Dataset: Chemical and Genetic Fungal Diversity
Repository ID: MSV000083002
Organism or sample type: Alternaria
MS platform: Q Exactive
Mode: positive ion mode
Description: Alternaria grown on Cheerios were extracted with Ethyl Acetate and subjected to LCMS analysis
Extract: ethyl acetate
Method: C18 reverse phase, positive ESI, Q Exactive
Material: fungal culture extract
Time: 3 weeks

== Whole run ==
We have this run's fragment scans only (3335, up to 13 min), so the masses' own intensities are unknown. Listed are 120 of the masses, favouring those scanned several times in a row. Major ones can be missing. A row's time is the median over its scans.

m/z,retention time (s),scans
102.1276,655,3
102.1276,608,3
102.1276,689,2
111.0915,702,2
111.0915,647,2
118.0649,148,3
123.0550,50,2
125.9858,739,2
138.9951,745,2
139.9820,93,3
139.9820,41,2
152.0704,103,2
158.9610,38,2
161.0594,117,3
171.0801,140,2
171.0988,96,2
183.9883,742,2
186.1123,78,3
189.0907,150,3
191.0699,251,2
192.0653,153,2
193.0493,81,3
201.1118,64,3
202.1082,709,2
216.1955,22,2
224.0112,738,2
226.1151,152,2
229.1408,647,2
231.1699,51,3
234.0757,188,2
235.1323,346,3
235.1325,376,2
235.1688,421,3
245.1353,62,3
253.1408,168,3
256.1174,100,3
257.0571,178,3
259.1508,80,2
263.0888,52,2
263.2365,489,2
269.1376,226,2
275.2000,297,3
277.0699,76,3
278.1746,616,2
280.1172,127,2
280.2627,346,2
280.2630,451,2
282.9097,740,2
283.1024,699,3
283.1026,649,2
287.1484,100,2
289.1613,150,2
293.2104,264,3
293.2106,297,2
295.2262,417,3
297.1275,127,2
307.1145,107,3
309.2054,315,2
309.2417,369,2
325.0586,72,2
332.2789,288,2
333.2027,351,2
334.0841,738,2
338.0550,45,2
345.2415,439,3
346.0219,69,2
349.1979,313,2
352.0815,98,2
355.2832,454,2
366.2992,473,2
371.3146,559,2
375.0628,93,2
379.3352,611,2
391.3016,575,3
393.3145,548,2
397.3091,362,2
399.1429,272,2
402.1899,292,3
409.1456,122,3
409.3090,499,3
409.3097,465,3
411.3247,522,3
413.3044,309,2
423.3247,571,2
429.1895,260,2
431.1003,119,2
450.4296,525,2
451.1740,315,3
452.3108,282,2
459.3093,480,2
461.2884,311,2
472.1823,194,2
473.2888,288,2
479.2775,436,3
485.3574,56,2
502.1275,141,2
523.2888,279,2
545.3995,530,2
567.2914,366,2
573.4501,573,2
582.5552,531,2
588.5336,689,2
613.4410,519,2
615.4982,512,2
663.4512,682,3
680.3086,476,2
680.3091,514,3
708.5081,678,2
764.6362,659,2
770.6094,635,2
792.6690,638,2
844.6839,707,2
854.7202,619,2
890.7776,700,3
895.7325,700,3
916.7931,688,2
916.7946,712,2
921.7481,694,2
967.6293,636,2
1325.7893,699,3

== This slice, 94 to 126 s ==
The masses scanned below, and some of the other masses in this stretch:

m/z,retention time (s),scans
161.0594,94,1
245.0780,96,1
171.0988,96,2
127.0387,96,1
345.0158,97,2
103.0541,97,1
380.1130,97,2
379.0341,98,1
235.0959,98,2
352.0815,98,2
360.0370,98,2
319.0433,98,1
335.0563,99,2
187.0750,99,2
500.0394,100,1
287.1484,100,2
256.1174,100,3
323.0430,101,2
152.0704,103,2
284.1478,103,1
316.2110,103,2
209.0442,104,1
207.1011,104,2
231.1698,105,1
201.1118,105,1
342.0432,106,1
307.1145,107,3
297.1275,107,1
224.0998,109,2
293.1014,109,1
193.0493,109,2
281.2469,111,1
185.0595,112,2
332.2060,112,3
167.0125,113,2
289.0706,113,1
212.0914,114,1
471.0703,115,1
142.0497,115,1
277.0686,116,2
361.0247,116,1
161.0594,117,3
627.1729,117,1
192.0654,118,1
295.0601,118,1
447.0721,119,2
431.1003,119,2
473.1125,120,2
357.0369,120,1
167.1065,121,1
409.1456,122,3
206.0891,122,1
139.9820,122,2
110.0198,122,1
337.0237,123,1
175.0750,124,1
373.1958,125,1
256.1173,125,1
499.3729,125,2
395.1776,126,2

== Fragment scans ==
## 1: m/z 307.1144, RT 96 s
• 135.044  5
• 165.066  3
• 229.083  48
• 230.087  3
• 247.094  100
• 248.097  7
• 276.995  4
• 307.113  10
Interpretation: Fragment formulas: 247.094 C12H16NaO4+, 229.083 C12H14NaO3+, 135.044 C8H7O2+. Ion C14H20NaO6+, likely [M+Na]+ of C14H20O6; structure open. (p = 0.90)

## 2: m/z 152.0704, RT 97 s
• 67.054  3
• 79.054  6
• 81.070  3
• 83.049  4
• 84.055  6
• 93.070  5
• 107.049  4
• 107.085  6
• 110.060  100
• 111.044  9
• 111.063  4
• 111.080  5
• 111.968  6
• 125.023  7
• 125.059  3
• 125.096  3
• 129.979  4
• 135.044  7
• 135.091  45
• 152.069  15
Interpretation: Ion C8H10NO2+, likely [M+H]+ of C8H9NO2; structure open. (p = 0.95).
Chance of each structure for C8H9NO2 [M+H]+: Acetaminophen, CC(=O)Nc1ccc(O)cc1: 0.35; 3-Acetamidophenol, CC(=O)Nc1cccc(O)c1: 0.12; something else: 0.53

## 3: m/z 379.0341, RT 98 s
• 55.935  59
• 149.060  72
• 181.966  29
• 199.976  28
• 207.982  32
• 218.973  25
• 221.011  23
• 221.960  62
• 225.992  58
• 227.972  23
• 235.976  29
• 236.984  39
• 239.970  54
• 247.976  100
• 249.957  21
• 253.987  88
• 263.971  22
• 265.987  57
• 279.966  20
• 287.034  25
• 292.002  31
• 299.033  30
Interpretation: Reads as inorganic or metal-containing ion. (p = 0.65)

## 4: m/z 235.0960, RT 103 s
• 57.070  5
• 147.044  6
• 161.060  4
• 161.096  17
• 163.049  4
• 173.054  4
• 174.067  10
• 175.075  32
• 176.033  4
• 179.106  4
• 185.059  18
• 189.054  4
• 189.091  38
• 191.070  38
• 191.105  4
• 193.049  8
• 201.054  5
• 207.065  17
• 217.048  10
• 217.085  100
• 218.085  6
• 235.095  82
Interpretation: Fragment formulas: 217.085 C13H13O3+, 191.070 C11H11O3+, 189.091 C12H13O2+, 175.075 C11H11O2+. Ion C13H15O4+, likely [M+H]+ of C13H14O4; structure open. (p = 0.82)

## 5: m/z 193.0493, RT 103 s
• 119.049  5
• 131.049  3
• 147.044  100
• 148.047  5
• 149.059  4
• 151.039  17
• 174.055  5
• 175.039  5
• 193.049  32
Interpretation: Peaks explained: 175.039 C10H7O3+, 151.039 C8H7O3+, 147.044 C9H7O2+, 119.049 C8H7O+. Ion C10H9O4+, likely [M+H]+ of C10H8O4; structure open. (p = 0.86)

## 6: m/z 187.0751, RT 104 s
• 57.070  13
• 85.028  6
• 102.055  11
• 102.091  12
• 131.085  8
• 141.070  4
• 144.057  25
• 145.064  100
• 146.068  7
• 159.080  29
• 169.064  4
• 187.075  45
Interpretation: Assigned product ions: 159.080 C11H11O+, 145.064 C10H9O+. Composition C12H11O2+; not identified further. (p = 1.00)

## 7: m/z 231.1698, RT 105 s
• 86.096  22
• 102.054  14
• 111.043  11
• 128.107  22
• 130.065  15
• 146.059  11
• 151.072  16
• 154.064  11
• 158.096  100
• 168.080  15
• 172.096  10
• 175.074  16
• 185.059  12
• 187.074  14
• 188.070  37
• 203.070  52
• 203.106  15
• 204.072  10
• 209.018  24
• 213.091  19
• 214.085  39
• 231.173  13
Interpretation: Precursor loses C3H9N to 172.096. Best ion formula, uncertain: C11H23N2O3+. A better scan would help confirm this. Much of the strong signal is not assigned to this ion.

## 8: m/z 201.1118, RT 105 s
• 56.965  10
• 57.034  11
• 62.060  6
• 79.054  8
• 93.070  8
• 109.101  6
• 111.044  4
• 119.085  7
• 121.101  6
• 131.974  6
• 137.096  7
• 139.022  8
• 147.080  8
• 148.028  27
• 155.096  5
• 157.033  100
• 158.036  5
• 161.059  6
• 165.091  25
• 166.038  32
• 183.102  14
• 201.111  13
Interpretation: Precursor loses H2O to 183.102, 2 H2O to 165.091. Composition C10H17O4+; not identified further. A better scan would help confirm this. Much of the strong signal is not assigned to this ion.

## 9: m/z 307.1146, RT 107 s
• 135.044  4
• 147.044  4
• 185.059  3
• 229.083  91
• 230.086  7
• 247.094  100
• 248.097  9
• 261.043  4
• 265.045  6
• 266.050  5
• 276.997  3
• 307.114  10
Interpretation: Peaks explained: 247.094 C12H16NaO4+, 229.083 C12H14NaO3+. Ion C14H20NaO6+, likely [M+Na]+ of C14H20O6; structure open. (p = 0.90)

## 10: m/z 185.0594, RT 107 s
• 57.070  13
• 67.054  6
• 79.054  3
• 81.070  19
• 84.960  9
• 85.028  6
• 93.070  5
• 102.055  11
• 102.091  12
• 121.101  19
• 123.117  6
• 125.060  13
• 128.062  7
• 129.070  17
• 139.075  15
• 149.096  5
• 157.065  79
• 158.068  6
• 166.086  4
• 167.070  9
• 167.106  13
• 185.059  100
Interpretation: Precursor loses CO to 157.065. Ion C12H9O2+, likely [M+H]+ of C12H8O2; structure open.

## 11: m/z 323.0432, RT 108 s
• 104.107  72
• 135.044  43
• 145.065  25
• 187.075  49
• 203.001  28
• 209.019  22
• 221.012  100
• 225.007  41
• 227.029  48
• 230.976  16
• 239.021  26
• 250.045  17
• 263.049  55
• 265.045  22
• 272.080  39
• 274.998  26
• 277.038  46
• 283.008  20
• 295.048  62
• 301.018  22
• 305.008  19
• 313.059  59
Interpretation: Reads as metal adduct ion. (p = 0.55)

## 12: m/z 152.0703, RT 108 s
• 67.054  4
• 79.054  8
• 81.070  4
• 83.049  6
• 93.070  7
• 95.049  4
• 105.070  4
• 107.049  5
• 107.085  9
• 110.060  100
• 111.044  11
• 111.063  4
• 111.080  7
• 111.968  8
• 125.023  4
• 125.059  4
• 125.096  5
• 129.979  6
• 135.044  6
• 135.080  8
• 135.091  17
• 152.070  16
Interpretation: Precursor loses C2H2O to 110.060. Assigned ions: 135.044 C8H7O2+, 111.044 C6H7O2+, 110.060 C6H8NO+, 93.070 C7H9+, 83.049 C5H7O+, 79.054 C6H7+. Tentatively Acetaminophen, CC(=O)Nc1ccc(O)cc1 (C8H9NO2, [M+H]+). (p = 0.51).
Chance of each structure for C8H9NO2 [M+H]+: Acetaminophen, CC(=O)Nc1ccc(O)cc1: 0.51; 3-Acetamidophenol, CC(=O)Nc1cccc(O)c1: 0.13; N-(6-oxocyclohexa-1,4-dien-1-yl)acetamide, CC(=O)NC1=CCC=CC1=O: 0.03; something else: 0.33

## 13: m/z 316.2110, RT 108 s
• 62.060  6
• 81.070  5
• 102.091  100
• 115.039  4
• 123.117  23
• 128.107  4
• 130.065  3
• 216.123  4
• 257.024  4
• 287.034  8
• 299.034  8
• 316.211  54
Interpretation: Fragments: 123.117 C9H15+, 115.039 C5H7O3+, 102.091 C5H12NO+, 81.070 C6H9+, 62.060 C2H8NO+. Tentatively COC(=O)CCC(=O)OCCN1C(C)(C)CC(O)CC1(C)C or a related isomer (C16H29NO5, [M+H]+). (p = 0.51).
Chance of each structure for C16H29NO5 [M+H]+: COC(=O)CCC(=O)OCCN1C(C)(C)CC(O)CC1(C)C: 0.12; C=C(CC(=O)OC)OOCCN1C(C)(C)CC(O)CC1(C)C: 0.03; something else: 0.85

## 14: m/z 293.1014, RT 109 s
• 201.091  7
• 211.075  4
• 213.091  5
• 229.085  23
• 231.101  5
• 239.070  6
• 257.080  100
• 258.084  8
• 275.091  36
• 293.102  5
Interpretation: Peaks explained: 275.091 C15H15O5+, 257.080 C15H13O4+. Level 2: Altenuene | C15H16O6 | [M+H]+ | COc1cc(O)c2c(c1)C1=CC(O)C(O)CC1(C)OC2=O. Belongs to Organoheterocyclic compounds / Benzopyrans.

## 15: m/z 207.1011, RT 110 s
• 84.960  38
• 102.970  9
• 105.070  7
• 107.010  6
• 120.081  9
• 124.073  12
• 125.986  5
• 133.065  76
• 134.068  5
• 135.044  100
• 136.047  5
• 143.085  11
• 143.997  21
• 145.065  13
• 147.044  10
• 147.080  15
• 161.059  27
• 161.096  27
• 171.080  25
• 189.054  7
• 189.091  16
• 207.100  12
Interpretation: Fragments: 189.091 C12H13O2+, 171.080 C12H11O+, 161.096 C11H13O+, 161.059 C10H9O2+, 135.044 C8H7O2+, 133.065 C9H9O+. Composition C12H15O3+; not identified further. (p = 0.99)

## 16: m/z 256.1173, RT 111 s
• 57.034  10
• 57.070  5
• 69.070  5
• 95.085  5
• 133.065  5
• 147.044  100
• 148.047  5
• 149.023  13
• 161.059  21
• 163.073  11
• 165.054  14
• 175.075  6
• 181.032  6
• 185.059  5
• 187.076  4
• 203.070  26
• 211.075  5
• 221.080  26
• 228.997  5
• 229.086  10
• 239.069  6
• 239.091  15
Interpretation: Ion C12H18NO5+, likely [M+NH4]+ of C12H14O5; structure open. (p = 0.99)

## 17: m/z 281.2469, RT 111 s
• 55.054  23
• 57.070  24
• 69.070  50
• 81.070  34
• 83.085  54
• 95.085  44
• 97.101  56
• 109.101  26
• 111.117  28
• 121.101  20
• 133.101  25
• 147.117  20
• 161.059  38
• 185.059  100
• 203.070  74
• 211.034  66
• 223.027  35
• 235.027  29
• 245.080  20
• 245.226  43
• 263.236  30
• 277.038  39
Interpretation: Precursor loses H2O to 263.236, 2 H2O to 245.226. Assigned product ions: 97.101 C7H13+, 83.085 C6H11+, 69.070 C5H9+. Composition C18H33O2+; not identified further. (p = 1.00)

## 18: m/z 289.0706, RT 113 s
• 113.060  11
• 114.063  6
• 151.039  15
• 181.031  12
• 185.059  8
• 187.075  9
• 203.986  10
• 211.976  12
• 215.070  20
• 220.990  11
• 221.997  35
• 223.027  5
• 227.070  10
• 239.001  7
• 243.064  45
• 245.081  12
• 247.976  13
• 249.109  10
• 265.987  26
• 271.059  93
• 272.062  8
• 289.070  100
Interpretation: Peaks explained: 271.059 C15H11O5+, 245.081 C14H13O4+, 243.064 C14H11O4+, 227.070 C14H11O3+, 215.070 C13H11O3+, 151.039 C8H7O3+. Composition C15H13O6+; not identified further. (p = 0.98)

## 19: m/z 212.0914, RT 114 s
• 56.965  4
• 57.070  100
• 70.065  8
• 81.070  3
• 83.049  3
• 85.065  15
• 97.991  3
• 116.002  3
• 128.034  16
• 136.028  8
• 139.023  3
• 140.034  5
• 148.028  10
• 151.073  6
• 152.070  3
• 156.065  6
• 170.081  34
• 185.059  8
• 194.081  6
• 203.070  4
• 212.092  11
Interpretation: Fragments: 170.081 C8H12NO3+, 128.034 C5H6NO3+, 57.070 C4H9+. Composition C10H14NO4+; not identified further. (p = 1.00)

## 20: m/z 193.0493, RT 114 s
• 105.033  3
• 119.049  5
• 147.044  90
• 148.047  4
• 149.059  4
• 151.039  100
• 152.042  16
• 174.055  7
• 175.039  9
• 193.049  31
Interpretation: Fragments: 175.039 C10H7O3+, 151.039 C8H7O3+, 149.059 C9H9O2+, 147.044 C9H7O2+, 119.049 C8H7O+. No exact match. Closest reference: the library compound, O=C1CCc2ccc(O)cc2O1 ([M+H]+ 165.0546), shifted by +27.9949 (+CO). That gives C10H8O4 ([M+H]+). Treat the relationship as a lead only.

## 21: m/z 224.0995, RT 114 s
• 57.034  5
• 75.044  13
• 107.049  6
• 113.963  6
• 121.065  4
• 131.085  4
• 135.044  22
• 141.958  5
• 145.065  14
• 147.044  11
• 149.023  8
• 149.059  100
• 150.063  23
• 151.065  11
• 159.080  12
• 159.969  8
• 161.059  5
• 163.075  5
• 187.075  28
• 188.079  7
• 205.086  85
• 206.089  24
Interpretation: Ion C12H15O4+, likely [M+H]+ of C12H14O4; structure open. What was isolated is the M+1 isotope of that ion. (p = 0.92)

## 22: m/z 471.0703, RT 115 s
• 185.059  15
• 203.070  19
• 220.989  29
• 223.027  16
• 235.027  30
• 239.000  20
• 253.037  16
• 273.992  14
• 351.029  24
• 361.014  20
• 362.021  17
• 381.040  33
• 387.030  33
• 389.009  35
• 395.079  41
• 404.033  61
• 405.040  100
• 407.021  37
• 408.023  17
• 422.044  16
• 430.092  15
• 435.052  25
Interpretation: Reads as metal adduct ion. (p = 0.50)

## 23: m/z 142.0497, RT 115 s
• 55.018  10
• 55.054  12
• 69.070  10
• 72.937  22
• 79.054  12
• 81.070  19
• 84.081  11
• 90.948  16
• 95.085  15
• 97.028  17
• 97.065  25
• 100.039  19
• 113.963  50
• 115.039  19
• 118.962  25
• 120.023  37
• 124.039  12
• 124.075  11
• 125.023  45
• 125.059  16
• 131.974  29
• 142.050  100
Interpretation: Precursor loses NH3 to 125.023, HCN to 115.039, C2H2O to 100.039, CH3NO to 97.028. Composition C6H8NO3+; not identified further. A better scan would help confirm this.

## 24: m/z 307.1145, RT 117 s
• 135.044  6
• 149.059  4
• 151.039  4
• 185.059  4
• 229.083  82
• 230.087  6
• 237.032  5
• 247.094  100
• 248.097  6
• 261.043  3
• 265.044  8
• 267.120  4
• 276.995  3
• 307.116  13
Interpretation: Precursor loses C2H4O2 to 247.094. Peaks explained: 247.094 C12H16NaO4+, 229.083 C12H14NaO3+, 149.059 C9H9O2+, 135.044 C8H7O2+. Ion C14H20NaO6+, likely [M+Na]+ of C14H20O6; structure open. (p = 0.90)

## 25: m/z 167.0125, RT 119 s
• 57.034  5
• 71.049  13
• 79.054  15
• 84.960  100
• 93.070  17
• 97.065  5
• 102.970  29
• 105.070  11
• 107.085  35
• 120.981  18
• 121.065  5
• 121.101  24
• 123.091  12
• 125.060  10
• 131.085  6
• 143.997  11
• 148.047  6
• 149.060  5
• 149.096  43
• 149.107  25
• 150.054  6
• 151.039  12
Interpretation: Probably not a sample metabolite as such: calcium adduct ion, CaC5H7N2O2+. A better scan would help confirm this. (p = 0.87)

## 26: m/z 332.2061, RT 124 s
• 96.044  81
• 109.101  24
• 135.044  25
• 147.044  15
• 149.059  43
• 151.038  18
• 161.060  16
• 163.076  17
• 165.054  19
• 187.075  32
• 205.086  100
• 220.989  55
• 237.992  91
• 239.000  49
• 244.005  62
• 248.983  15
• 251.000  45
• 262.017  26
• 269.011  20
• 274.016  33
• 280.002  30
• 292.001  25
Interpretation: Best ion formula, uncertain: C16H30NO6+. A better scan would help confirm this. Much of the strong signal is not assigned to this ion.

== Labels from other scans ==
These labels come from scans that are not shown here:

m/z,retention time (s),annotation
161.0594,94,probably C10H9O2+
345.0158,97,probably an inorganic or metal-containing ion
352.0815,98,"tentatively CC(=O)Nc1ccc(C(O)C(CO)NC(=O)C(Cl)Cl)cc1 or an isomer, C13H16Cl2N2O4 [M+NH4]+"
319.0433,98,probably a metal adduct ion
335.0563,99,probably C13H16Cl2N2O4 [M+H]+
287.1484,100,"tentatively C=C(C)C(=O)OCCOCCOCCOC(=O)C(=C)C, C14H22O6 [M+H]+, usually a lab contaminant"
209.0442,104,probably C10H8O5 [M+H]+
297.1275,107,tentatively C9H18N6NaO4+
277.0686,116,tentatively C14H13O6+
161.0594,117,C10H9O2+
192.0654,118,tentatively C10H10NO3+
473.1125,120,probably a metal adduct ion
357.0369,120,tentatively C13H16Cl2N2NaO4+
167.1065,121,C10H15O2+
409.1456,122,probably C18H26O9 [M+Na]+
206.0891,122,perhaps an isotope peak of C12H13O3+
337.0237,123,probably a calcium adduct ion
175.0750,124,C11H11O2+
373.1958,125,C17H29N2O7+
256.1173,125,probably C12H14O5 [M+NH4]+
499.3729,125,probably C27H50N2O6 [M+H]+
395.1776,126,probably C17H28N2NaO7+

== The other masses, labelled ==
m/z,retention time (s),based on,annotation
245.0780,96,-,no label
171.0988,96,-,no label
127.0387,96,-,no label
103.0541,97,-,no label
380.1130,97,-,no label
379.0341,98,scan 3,probably an inorganic or metal-containing ion
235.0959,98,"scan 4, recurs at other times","probably C13H14O4 [M+H]+ (perhaps background, or a peak's tail)"
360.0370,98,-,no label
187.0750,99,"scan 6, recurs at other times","C12H11O2+ (perhaps background, or a peak's tail)"
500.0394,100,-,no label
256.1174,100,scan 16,probably C12H14O5 [M+NH4]+
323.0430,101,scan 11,probably a metal adduct ion
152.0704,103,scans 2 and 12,"tentatively Acetaminophen, C8H9NO2 [M+H]+"
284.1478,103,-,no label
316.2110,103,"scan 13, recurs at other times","tentatively COC(=O)CCC(=O)OCCN1C(C)(C)CC(O)CC1(C)C or an isomer, C16H29NO5 [M+H]+, usually a lab contaminant (perhaps background, or a peak's tail)"
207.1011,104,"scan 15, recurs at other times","C12H15O3+ (perhaps background, or a peak's tail)"
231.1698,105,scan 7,tentatively C11H23N2O3+ (the spectrum may be mixed)
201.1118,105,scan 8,probably C10H17O4+ (the spectrum may be mixed)
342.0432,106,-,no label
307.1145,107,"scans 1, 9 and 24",probably C14H20O6 [M+Na]+
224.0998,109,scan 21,perhaps an isotope peak of C12H15O4+
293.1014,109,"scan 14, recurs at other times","putatively Altenuene, C15H16O6 [M+H]+ (perhaps background, or a peak's tail)"
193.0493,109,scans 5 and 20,probably C10H8O4 [M+H]+
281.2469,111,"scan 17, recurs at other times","C18H33O2+ (perhaps background, or a peak's tail)"
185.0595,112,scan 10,probably C12H8O2 [M+H]+
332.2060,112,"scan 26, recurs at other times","tentatively C16H30NO6+ (the spectrum may be mixed) (perhaps background, or a peak's tail)"
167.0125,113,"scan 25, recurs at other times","probably a calcium adduct ion (perhaps background, or a peak's tail)"
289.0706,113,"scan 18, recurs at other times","C15H13O6+ (perhaps background, or a peak's tail)"
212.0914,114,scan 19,C10H14NO4+
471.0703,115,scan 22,probably a metal adduct ion
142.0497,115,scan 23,probably C6H8NO3+
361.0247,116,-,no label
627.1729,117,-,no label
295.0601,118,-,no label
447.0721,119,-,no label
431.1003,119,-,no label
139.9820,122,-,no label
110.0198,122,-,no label